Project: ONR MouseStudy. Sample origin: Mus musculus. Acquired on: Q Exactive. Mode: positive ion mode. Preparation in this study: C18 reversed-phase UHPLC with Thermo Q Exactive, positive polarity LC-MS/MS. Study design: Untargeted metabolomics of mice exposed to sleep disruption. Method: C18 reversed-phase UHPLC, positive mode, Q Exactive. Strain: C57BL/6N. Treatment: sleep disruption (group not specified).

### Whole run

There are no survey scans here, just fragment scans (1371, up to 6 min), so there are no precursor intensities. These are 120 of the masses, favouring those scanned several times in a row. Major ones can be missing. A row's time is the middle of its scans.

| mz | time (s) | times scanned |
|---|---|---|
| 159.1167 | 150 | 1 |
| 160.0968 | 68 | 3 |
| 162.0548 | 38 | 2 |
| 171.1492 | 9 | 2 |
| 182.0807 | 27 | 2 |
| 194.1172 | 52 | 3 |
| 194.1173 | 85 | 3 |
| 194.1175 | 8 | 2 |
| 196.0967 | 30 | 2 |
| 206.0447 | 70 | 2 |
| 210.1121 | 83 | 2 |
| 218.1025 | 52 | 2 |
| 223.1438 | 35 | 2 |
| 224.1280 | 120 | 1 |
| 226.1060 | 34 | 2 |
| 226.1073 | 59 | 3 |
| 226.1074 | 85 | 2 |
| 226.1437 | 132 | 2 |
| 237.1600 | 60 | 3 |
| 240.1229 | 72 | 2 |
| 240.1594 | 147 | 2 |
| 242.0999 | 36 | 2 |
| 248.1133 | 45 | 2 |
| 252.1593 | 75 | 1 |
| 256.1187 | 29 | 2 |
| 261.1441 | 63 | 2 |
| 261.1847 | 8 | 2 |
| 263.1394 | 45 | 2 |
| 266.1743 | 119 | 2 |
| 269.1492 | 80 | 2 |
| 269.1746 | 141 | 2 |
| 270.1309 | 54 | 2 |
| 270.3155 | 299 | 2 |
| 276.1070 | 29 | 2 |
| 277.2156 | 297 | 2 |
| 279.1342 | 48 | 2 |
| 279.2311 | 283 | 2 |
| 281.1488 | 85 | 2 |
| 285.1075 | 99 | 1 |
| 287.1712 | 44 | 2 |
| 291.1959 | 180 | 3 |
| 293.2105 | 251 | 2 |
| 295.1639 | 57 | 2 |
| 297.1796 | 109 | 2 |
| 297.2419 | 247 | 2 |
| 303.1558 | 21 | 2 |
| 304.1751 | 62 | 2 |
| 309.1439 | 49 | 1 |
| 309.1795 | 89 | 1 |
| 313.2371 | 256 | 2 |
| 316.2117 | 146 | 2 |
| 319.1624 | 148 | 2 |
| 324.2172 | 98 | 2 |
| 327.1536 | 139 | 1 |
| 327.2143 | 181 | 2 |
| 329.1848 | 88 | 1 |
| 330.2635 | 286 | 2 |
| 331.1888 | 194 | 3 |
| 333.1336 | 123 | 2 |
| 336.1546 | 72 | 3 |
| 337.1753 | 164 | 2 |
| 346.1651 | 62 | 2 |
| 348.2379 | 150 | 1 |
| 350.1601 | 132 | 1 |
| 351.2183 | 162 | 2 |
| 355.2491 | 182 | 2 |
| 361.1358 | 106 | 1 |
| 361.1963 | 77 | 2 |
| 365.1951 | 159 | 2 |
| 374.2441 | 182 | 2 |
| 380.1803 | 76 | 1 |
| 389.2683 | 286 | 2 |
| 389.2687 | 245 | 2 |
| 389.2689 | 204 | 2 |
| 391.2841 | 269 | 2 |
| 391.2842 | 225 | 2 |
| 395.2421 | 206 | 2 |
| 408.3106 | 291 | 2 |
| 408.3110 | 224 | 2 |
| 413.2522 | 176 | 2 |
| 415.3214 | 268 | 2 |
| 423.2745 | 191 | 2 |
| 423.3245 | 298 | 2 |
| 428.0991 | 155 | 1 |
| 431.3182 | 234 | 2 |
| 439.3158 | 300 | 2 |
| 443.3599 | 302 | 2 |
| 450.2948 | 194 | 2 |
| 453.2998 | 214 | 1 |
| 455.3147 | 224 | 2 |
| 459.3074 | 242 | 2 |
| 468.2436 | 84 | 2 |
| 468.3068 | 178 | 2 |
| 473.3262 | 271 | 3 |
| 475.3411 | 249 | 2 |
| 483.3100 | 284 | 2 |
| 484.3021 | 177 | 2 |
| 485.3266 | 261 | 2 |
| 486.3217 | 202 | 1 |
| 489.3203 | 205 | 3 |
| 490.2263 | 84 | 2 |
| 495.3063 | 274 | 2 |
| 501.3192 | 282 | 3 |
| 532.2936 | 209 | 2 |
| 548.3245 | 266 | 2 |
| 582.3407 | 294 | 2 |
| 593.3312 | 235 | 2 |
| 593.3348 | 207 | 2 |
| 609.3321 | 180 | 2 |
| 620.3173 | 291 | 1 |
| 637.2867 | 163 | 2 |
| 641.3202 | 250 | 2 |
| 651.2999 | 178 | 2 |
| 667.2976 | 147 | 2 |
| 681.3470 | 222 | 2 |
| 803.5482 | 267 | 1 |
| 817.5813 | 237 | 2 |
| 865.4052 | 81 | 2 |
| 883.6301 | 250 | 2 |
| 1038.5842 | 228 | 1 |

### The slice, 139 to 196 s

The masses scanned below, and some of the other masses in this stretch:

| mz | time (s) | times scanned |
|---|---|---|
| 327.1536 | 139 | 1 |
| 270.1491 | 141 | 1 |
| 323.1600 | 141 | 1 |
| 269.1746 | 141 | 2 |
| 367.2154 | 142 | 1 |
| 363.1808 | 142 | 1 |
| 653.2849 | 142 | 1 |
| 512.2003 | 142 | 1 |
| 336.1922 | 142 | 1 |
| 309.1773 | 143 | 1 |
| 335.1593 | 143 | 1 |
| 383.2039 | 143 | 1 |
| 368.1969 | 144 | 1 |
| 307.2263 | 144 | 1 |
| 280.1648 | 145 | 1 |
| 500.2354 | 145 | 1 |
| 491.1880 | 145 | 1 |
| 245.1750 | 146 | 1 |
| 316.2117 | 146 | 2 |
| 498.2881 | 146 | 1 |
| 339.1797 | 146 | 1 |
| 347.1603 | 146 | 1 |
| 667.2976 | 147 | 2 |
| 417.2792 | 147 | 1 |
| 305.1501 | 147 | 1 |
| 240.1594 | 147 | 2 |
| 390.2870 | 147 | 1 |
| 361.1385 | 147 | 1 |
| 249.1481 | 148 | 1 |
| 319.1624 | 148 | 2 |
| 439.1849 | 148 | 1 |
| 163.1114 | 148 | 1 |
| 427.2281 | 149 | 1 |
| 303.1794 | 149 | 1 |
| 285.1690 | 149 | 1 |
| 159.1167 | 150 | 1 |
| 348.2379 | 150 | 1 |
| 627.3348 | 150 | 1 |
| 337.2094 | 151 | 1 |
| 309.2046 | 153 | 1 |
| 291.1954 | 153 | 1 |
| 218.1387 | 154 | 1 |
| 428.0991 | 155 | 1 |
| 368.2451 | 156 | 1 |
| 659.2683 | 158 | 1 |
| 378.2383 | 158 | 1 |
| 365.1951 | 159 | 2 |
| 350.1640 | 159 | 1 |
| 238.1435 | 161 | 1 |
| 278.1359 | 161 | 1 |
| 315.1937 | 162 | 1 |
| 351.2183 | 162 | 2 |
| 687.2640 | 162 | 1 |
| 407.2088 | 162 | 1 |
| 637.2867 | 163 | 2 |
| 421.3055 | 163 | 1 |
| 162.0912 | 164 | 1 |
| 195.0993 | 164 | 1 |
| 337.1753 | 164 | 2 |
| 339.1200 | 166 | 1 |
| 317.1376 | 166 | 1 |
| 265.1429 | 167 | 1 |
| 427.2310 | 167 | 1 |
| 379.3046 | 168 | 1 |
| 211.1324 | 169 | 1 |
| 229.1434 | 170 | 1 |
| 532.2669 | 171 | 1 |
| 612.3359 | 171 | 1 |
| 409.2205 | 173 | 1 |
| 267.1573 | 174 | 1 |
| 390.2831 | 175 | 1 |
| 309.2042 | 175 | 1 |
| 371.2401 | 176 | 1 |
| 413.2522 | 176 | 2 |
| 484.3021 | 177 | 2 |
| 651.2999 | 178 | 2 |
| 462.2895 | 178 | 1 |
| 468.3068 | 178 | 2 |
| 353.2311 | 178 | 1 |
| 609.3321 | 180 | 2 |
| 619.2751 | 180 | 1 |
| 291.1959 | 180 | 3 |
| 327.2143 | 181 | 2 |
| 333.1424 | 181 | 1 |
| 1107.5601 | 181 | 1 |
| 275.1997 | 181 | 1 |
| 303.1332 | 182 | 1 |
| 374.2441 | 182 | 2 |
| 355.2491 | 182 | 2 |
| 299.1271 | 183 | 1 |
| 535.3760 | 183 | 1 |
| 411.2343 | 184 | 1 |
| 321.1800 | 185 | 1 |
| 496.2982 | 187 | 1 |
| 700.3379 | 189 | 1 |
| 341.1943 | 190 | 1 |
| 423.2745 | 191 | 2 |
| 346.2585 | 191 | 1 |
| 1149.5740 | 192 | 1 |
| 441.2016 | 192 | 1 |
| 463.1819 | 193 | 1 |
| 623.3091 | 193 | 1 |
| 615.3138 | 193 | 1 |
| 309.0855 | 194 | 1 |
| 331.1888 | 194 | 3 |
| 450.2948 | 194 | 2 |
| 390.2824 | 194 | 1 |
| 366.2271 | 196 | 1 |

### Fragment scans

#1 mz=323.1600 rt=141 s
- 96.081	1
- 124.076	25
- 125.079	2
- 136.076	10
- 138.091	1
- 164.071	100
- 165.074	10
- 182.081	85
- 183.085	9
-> Best ion formula, uncertain: C16H23N2O5+.
Peak formulas, by exact mass:
182.081: C9H12NO3+
164.071: C9H10NO2+
136.076: C8H10NO+
124.076: C7H10NO+

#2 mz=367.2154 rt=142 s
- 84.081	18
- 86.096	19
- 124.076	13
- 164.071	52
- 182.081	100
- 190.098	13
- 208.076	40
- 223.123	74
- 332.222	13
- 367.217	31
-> By mass alone: 86.096 C5H12N+, 84.081 C5H10N+.

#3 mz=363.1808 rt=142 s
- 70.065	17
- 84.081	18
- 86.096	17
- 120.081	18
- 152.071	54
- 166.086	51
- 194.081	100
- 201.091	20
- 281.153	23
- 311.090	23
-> By mass alone: 120.081 C8H10N+, 86.096 C5H12N+, 84.081 C5H10N+, 70.065 C4H8N+.

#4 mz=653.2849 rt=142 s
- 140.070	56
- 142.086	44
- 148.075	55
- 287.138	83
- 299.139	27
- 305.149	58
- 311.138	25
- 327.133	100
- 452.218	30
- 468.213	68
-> No confident match or formula.

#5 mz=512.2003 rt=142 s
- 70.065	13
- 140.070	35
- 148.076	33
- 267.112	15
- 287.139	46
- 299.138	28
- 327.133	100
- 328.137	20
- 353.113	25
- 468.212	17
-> Best ion formula, uncertain: C26H30N3O8+.
Peak formulas, by exact mass:
468.212: C25H30N3O6+ (loss of CO2)
353.113: C19H17N2O5+
327.133: C18H19N2O4+
299.138: C17H19N2O3+
287.139: C16H19N2O3+
267.112: C16H15N2O2+
148.076: C9H10NO+
140.070: C7H10NO2+
70.065: C4H8N+

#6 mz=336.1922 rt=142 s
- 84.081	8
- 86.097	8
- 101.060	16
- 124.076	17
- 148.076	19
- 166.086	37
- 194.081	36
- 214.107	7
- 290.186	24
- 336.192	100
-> C17H26N3O4+; most likely C17H25N3O4 as [M+H]+. No structure assigned. This scan alone may not settle the call.
Peak formulas, by exact mass:
336.192: C17H26N3O4+ (precursor)
290.186: C16H24N3O2+ (loss of CH2O2)
214.107: C10H16NO4+
194.081: C10H12NO3+
166.086: C9H12NO2+
148.076: C9H10NO+
124.076: C7H10NO+
101.060: C5H9O2+
86.097: C5H12N+
84.081: C5H10N+

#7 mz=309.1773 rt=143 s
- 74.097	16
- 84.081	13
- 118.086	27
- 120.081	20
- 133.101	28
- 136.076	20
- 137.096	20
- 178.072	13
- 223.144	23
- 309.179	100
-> By mass alone: 118.086 C5H12NO2+, 84.081 C5H10N+, 74.097 C4H12N+.

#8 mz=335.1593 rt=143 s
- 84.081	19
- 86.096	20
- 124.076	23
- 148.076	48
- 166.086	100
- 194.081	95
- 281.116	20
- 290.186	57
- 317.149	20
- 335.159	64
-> C17H23N2O5+; most likely C17H22N2O5 as [M+H]+. No structure assigned.
Peak formulas, by exact mass:
335.159: C17H23N2O5+ (precursor)
317.149: C17H21N2O4+ (loss of H2O)
194.081: C10H12NO3+
166.086: C9H12NO2+
148.076: C9H10NO+
124.076: C7H10NO+
86.096: C5H12N+
84.081: C5H10N+

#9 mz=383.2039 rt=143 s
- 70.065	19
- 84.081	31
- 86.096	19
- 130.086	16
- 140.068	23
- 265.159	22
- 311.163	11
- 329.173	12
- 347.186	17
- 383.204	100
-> Neutral losses: 3 H2O to 329.173. By mass alone: 86.096 C5H12N+, 84.081 C5H10N+, 70.065 C4H8N+.

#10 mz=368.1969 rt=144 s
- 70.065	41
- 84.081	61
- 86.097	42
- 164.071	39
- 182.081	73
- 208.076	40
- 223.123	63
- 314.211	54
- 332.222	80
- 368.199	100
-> Neutral losses: HCl to 332.222. By mass alone: 86.097 C5H12N+, 84.081 C5H10N+, 70.065 C4H8N+.

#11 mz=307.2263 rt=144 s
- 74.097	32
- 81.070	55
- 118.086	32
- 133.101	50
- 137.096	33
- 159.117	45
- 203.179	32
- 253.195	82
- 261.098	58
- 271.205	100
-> Neutral losses: 2 H2O to 271.205, 3 H2O to 253.195. By mass alone: 159.117 C12H15+, 81.070 C6H9+, 74.097 C4H12N+.

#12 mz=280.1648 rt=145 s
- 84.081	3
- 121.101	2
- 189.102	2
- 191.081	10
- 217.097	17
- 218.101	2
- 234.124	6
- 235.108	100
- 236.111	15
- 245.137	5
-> Best ion formula, uncertain: C14H22N3O3+.
Peak formulas, by exact mass:
235.108: C12H15N2O3+ (loss of C2H7N)
234.124: C12H16N3O2+ (loss of C2H6O)
217.097: C12H13N2O2+
191.081: C10H11N2O2+ (loss of C4H11NO)

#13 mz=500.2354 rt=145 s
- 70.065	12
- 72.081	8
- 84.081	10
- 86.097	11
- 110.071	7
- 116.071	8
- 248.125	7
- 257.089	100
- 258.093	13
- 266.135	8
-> Best ion formula, uncertain: C24H35N3NaO7+. Another ion of the same compound would help confirm this.
Peak formulas, by exact mass:
257.089: C12H14N2NaO3+
116.071: C5H10NO2+
110.071: C5H8N3+
86.097: C5H12N+
84.081: C5H10N+
72.081: C4H10N+
70.065: C4H8N+

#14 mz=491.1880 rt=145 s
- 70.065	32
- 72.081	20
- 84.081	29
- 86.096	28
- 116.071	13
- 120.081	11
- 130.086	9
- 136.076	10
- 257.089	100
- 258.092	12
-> Best ion formula, uncertain: C24H28N4NaO6+.
Peak formulas, by exact mass:
136.076: C8H10NO+
130.086: C6H12NO2+
120.081: C8H10N+
116.071: C5H10NO2+
86.096: C5H12N+
84.081: C5H10N+
72.081: C4H10N+
70.065: C4H8N+

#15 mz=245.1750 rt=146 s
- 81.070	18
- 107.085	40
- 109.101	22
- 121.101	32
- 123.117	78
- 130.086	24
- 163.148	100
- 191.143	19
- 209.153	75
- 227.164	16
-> Neutral losses: H2O to 227.164, 2 H2O to 209.153, 3 H2O to 191.143. By mass alone: 123.117 C9H15+, 109.101 C8H13+, 81.070 C6H9+.

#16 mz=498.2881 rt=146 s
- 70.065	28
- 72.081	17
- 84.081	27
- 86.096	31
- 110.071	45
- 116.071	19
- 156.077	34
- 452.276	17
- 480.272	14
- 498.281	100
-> By mass alone: 116.071 C5H10NO2+, 86.096 C5H12N+, 84.081 C5H10N+, 72.081 C4H10N+, 70.065 C4H8N+.

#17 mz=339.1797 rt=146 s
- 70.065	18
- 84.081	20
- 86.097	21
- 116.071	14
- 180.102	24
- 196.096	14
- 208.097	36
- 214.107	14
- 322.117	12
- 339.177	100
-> By mass alone: 116.071 C5H10NO2+, 86.097 C5H12N+, 84.081 C5H10N+, 70.065 C4H8N+. Tentative formulas, best first: C12H28N4O5P+ 0.28.

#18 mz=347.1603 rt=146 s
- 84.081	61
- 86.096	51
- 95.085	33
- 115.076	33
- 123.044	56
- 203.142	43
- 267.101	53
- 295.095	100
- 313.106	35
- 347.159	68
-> Best ion formula, uncertain: C18H23N2O5+. The call may need more than this one scan.
Peak formulas, by exact mass:
347.159: C18H23N2O5+ (precursor)
267.101: C17H15O3+
203.142: C14H19O+
123.044: C7H7O2+
115.076: C6H11O2+
95.085: C7H11+
86.096: C5H12N+
84.081: C5H10N+

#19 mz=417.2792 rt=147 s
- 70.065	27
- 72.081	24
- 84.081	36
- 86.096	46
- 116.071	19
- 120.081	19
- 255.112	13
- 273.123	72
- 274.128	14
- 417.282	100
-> By mass alone: 120.081 C8H10N+, 116.071 C5H10NO2+, 86.096 C5H12N+, 84.081 C5H10N+, 72.081 C4H10N+, 70.065 C4H8N+.

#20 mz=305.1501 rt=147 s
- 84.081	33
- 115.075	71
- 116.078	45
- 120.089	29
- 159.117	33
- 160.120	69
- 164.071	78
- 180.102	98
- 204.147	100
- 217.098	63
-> By mass alone: 159.117 C12H15+, 84.081 C5H10N+.

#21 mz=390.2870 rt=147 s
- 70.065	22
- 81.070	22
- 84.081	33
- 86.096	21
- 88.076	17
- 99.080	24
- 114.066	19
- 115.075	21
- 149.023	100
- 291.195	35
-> Best ion formula, uncertain: C20H40NO6+. This scan alone may not settle the call.
Peak formulas, by exact mass:
291.195: C18H27O3+
149.023: C8H5O3+
115.075: C6H11O2+
99.080: C6H11O+
81.070: C6H9+

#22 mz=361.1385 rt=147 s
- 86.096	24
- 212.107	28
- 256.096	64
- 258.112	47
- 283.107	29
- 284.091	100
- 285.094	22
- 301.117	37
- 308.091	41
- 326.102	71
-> Best ion formula, uncertain: C18H21N2O6+. The call may need more than this one scan.
Peak formulas, by exact mass:
326.102: C18H16NO5+ (loss of H2O + NH3)
308.091: C18H14NO4+ (loss of 2 H2O + NH3)
301.117: C16H17N2O4+ (loss of C2H4O2)
284.091: C16H14NO4+ (loss of C2H7NO2)
283.107: C16H15N2O3+ (loss of C2H6O3)
258.112: C15H16NO3+
256.096: C15H14NO3+
212.107: C14H14NO+
86.096: C5H12N+

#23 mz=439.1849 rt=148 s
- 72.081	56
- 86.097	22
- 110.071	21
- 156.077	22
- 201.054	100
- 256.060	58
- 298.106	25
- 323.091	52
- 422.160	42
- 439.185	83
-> C24H27N2O6+; most likely C24H26N2O6 as [M+H]+. No structure assigned.
Peak formulas, by exact mass:
439.185: C24H27N2O6+ (precursor)
422.160: C24H24NO6+ (loss of NH3)
323.091: C19H15O5+
298.106: C17H16NO4+
256.060: C14H10NO4+
201.054: C12H9O3+
86.097: C5H12N+
72.081: C4H10N+

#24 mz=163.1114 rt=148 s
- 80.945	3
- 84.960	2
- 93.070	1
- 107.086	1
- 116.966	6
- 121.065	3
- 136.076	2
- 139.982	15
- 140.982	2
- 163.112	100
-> Ion formula C11H15O+; adduct and structure open. This scan alone may not settle the call.

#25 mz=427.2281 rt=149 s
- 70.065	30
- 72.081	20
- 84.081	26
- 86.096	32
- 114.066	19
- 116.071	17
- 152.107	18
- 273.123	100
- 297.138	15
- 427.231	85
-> By mass alone: 116.071 C5H10NO2+, 86.096 C5H12N+, 84.081 C5H10N+, 72.081 C4H10N+, 70.065 C4H8N+.

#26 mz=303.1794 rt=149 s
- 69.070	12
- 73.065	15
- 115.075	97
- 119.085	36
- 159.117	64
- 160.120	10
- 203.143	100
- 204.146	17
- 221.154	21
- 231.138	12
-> C15H27O6+; most likely C15H26O6 as [M+H]+. No structure assigned.
Peak formulas, by exact mass:
231.138: C15H19O2+
221.154: C14H21O2+
203.143: C14H19O+
159.117: C12H15+
119.085: C9H11+
115.075: C6H11O2+
73.065: C4H9O+
69.070: C5H9+

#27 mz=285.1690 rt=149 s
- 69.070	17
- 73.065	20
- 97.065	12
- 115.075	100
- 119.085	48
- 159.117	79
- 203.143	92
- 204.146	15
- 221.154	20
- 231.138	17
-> Comes out with scan 26, and the two masses fit one molecule, C15H26O6, as [M+H]+ there and [M+H-H2O]+ here. That would make the ion C15H25O5+.
Peak formulas, by exact mass:
231.138: C15H19O2+ (loss of 3 H2O)
221.154: C14H21O2+ (loss of CH2O2 + H2O)
203.143: C14H19O+
159.117: C12H15+
119.085: C9H11+
115.075: C6H11O2+
97.065: C6H9O+
73.065: C4H9O+
69.070: C5H9+

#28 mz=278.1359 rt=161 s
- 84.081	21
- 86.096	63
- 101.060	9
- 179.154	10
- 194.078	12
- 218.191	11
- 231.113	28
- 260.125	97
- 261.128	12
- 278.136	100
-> Ion formula C13H21NNaO4+; adduct and structure open. This scan alone may not settle the call.
Peak formulas, by exact mass:
278.136: C13H21NNaO4+ (precursor)
260.125: C13H19NNaO3+ (loss of H2O)
194.078: C8H13NNaO3+ (loss of C5H8O)
101.060: C5H9O2+
86.096: C5H12N+
84.081: C5H10N+

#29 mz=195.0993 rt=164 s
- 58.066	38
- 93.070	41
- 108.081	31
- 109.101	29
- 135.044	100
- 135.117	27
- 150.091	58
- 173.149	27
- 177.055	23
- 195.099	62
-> Best ion formula, uncertain: C9H16NaO3+. The call may need more than this one scan.

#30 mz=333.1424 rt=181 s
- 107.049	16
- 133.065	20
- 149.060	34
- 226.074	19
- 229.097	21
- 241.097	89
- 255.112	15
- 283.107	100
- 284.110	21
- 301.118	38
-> C17H21N2O5+; most likely C17H20N2O5 as [M+H]+. No structure assigned.
Peak formulas, by exact mass:
301.118: C16H17N2O4+ (loss of CH4O)
283.107: C16H15N2O3+
255.112: C15H15N2O2+ (loss of C2H6O3)
241.097: C14H13N2O2+ (loss of C3H8O3)
229.097: C13H13N2O2+
226.074: C13H10N2O2+•
149.060: C9H9O2+
133.065: C9H9O+
107.049: C7H7O+

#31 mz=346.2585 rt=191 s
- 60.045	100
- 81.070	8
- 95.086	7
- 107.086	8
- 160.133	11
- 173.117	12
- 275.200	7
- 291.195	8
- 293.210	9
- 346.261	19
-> Tentative formulas, best first: C18H36NO5+ 0.53. Under C18H36NO5+: peaks explained: 293.210 C18H29O3+, 275.200 C18H27O2+, 173.117 C9H17O3+, 160.133 C8H18NO2+, 107.086 C8H11+, 95.086 C7H11+, 81.070 C6H9+.

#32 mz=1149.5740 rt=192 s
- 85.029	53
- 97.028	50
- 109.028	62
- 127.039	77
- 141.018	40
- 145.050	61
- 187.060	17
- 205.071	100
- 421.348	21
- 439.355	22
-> Tentatively CC(=O)OC1CC(C)(C)CC2C3=CCC4C5(C)CCC(OC6OC(C(=O)O)C(O)C(OC7OCC(O)C(O)C7OC7OC(CO)C(O)C(O)C7O)C6OC6OC(CO)C(O)C(O)C6O)C(C)(C)C5CCC4(C)C3(C)CC(O)C12CO or a related isomer (C55H88O25, [M+H]+).
Peak formulas, by exact mass:
439.355: C30H47O2+
421.348: C30H45O+
205.071: C8H13O6+
187.060: C8H11O5+
145.050: C6H9O4+
141.018: C6H5O4+
127.039: C6H7O3+
109.028: C6H5O2+
97.028: C5H5O2+
85.029: C4H5O2+

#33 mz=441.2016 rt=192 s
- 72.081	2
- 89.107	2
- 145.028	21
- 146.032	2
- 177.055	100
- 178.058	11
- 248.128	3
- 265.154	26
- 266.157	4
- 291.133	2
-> C24H28N2O6, seen as [M+H]+. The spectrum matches Diferuloyl putrescine, COc1cc(C=CC(=O)NCCCCNC(=O)C=Cc2ccc(O)c(OC)c2)ccc1O (MSI level 2).
Peak formulas, by exact mass:
291.133: C15H19N2O4+
265.154: C14H21N2O3+
248.128: C14H18NO3+
177.055: C10H9O3+ feruloyl acylium
145.028: C9H5O2+

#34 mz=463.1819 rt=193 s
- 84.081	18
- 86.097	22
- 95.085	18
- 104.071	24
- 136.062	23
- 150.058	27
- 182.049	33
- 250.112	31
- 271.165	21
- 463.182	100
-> Appears at about the same time as scan 33, and the two masses fit one molecule, C24H28N2O6, as [M+H]+ there and [M+Na]+ here. That would make the ion C24H28N2NaO6+.
Peak formulas, by exact mass:
463.182: C24H28N2NaO6+ (precursor)
271.165: C13H23N2O4+
104.071: C4H10NO2+
95.085: C7H11+
86.097: C5H12N+
84.081: C5H10N+

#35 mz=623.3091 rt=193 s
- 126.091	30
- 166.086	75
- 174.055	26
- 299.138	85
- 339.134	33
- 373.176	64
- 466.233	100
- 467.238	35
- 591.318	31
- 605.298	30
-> C33H43N4O8+; most likely C33H42N4O8 as [M+H]+. No structure assigned. Likely class: Tetrapyrroles and derivatives. This scan alone may not settle the call.
Peak formulas, by exact mass:
605.298: C33H41N4O7+ (loss of H2O)
466.233: C26H32N3O5+
373.176: C20H25N2O5+
339.134: C19H19N2O4+
299.138: C17H19N2O3+
174.055: C10H8NO2+
166.086: C9H12NO2+
126.091: C7H12NO+

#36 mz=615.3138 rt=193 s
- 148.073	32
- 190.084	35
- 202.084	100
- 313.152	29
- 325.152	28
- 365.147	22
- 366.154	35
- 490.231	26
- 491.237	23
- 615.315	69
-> [M+Na]+ of C33H44N4O6; best candidate, uncertain: Urobilinogen, CCC1=C(C)C(Cc2[nH]c(Cc3[nH]c(CC4NC(=O)C(C)=C4CC)c(C)c3CCC(=O)O)c(CCC(=O)O)c2C)NC1=O. Likely class: Tetrapyrroles and derivatives.
Peak formulas, by exact mass:
615.315: C33H44N4NaO6+ (precursor)
491.237: C26H34N3NaO5+•
202.084: C10H13NNaO2+
190.084: C9H13NNaO2+
148.073: C7H11NNaO+
Ranked candidates for C33H44N4O6 [M+Na]+:
Urobilinogen, CCC1=C(C)C(Cc2[nH]c(Cc3[nH]c(CC4NC(=O)C(C)=C4CC)c(C)c3CCC(=O)O)c(CCC(=O)O)c2C)NC1=O, p=64%
CCC1=C(C)C(Cc2[nH]c(Cc3[nH]c(CC4NC(=O)C(CC)=C4C)c(C)c3CCC(=O)O)c(CCC(=O)O)c2C)NC1=O, p=4%
other, p=32%

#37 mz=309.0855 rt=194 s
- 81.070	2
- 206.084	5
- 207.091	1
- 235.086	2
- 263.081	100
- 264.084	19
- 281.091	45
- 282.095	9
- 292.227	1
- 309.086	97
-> [M+H]+ of C17H12N2O4, probably Flazin, O=C(O)c1cc2c([nH]c3ccccc32)c(-c2ccc(CO)o2)n1.
Peak formulas, by exact mass:
309.086: C17H13N2O4+ (precursor)
281.091: C16H13N2O3+ (loss of CO)
263.081: C16H11N2O2+ (loss of CH2O2)
Ranked candidates for C17H12N2O4 [M+H]+:
Flazin, O=C(O)c1cc2c([nH]c3ccccc32)c(-c2ccc(CO)o2)n1, p=75%
other, p=25%

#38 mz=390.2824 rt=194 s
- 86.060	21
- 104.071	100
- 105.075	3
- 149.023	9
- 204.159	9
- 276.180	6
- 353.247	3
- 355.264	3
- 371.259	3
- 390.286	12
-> By mass alone: 104.071 C4H10NO2+, 86.060 C4H8NO+. Tentative formulas, best first: C20H40NO6+ 0.18.

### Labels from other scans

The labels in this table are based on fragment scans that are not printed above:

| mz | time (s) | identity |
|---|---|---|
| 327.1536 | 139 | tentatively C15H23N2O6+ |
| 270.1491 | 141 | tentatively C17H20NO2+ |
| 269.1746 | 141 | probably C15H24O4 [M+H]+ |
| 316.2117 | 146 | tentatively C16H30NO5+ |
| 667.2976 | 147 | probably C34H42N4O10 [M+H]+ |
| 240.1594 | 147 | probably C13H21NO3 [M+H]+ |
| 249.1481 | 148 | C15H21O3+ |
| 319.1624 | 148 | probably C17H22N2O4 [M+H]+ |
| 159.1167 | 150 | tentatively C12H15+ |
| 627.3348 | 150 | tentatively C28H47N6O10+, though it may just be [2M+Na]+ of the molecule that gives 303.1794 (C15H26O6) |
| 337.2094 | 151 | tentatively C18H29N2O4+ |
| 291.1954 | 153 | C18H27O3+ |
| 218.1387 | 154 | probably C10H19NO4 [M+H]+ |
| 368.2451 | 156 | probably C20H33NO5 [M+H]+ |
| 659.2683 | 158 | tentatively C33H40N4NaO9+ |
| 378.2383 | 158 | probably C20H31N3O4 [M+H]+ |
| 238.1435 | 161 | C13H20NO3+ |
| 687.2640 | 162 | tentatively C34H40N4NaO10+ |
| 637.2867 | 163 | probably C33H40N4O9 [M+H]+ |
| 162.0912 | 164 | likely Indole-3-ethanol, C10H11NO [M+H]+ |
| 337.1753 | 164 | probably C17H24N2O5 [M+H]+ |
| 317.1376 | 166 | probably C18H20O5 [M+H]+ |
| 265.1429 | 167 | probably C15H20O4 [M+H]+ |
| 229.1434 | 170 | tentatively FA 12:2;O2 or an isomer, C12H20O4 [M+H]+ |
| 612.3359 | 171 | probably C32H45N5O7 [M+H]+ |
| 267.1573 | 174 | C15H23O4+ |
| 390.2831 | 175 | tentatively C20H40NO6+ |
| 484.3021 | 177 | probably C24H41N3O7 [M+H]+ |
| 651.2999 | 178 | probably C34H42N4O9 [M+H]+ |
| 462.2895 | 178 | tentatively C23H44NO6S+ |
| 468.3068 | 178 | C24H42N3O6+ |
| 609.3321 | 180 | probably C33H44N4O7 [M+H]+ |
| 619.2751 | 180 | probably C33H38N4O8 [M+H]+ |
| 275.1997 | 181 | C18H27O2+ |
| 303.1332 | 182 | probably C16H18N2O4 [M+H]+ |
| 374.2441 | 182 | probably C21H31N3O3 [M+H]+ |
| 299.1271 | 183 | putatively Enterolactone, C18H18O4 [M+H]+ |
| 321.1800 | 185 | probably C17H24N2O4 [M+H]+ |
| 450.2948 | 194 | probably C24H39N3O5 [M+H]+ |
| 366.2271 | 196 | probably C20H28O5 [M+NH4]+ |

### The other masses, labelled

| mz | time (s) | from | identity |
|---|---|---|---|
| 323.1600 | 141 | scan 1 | tentatively C16H23N2O5+ |
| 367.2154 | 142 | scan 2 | no label |
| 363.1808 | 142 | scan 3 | no label |
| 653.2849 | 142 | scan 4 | no label |
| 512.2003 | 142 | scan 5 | tentatively C26H30N3O8+ |
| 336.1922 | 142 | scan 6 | probably C17H25N3O4 [M+H]+ |
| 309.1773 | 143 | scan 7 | no label |
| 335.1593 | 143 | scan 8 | probably C17H22N2O5 [M+H]+ |
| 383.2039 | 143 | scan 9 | no label |
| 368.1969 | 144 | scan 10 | no label |
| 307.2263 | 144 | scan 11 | no label |
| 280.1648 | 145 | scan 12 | tentatively C14H22N3O3+ |
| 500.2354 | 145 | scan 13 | tentatively C24H35N3NaO7+ |
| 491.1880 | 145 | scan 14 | tentatively C24H28N4NaO6+ |
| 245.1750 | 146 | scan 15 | no label |
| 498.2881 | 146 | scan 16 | no label |
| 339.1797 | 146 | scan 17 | no label |
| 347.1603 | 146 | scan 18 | tentatively C18H23N2O5+ |
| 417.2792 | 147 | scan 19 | no label |
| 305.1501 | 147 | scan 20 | no label |
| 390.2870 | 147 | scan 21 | tentatively C20H40NO6+ |
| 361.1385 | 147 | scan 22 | tentatively C18H21N2O6+ |
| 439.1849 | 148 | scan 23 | probably C24H26N2O6 [M+H]+ |
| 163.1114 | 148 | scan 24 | probably C11H15O+ |
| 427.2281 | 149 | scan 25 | no label |
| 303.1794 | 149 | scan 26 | probably C15H26O6 [M+H]+ |
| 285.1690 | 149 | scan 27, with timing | probably [M+H-H2O]+ of the molecule that gives 303.1794 (C15H26O6) |
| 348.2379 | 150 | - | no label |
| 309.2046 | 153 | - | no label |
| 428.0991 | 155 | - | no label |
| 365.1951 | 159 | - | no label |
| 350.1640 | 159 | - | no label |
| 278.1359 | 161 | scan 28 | probably C13H21NNaO4+ |
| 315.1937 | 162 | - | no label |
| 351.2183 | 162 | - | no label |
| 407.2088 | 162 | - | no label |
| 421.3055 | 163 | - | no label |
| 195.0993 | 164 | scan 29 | tentatively C9H16NaO3+ |
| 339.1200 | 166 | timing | probably [M+Na]+ of the molecule that gives 317.1376 (C18H20O5) |
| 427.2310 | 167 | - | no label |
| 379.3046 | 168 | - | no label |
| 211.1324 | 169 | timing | probably [M+H-H2O]+ of the molecule that gives 229.1434 (tentatively FA 12:2;O2 or an isomer) |
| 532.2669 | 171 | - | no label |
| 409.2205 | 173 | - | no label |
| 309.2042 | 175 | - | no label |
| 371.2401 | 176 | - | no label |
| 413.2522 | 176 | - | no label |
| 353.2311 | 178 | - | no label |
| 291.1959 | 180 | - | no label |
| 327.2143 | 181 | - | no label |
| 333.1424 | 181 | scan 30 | probably C17H20N2O5 [M+H]+ |
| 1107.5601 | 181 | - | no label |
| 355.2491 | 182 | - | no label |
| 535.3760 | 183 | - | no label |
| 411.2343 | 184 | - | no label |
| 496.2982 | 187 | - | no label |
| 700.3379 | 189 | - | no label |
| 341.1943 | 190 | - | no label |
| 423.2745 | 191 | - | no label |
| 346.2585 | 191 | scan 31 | no label |
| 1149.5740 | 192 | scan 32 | tentatively CC(=O)OC1CC(C)(C)CC2C3=CCC4C5(C)CCC(OC6OC(C(=O)O)C(O)C(OC7OCC(O)C(O)C7OC7OC(CO)C(O)C(O)C7O)C6OC6OC(CO)C(O)C(O)C6O)C(C)(C)C5CCC4(C)C3(C)CC(O)C12CO or an isomer, C55H88O25 [M+H]+ |
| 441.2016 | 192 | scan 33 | putatively Diferuloyl putrescine, C24H28N2O6 [M+H]+ |
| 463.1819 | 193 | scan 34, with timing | probably [M+Na]+ of the molecule that gives 441.2016 (putatively Diferuloyl putrescine) |
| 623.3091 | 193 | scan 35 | probably C33H42N4O8 [M+H]+ |
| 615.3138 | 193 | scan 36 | tentatively Urobilinogen, C33H44N4O6 [M+Na]+ |
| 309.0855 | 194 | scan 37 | likely Flazin, C17H12N2O4 [M+H]+ |
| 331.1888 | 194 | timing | probably [M+H-H2O]+ of the molecule that gives 366.2271 (C20H28O5) |
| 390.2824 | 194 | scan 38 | no label |

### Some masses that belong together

- At 149 s, 2 masses probably come from one molecule, C15H26O6: 303.1794 [M+H]+ and 285.1690 [M+H-H2O]+.
- At 166 s, 2 masses probably come from one molecule, C18H20O5: 317.1376 [M+H]+ and 339.1200 [M+Na]+.
- At 170 s, 2 masses probably come from one molecule, tentatively FA 12:2;O2 or an isomer (C12H20O4): 229.1434 [M+H]+ and 211.1324 [M+H-H2O]+.
- At 192 s, 2 masses probably come from one molecule, putatively Diferuloyl putrescine (C24H28N2O6): 441.2016 [M+H]+ and 463.1819 [M+Na]+.
- At 196 s, 2 masses probably come from one molecule, C20H28O5: 366.2271 [M+NH4]+ and 331.1888 [M+H-H2O]+.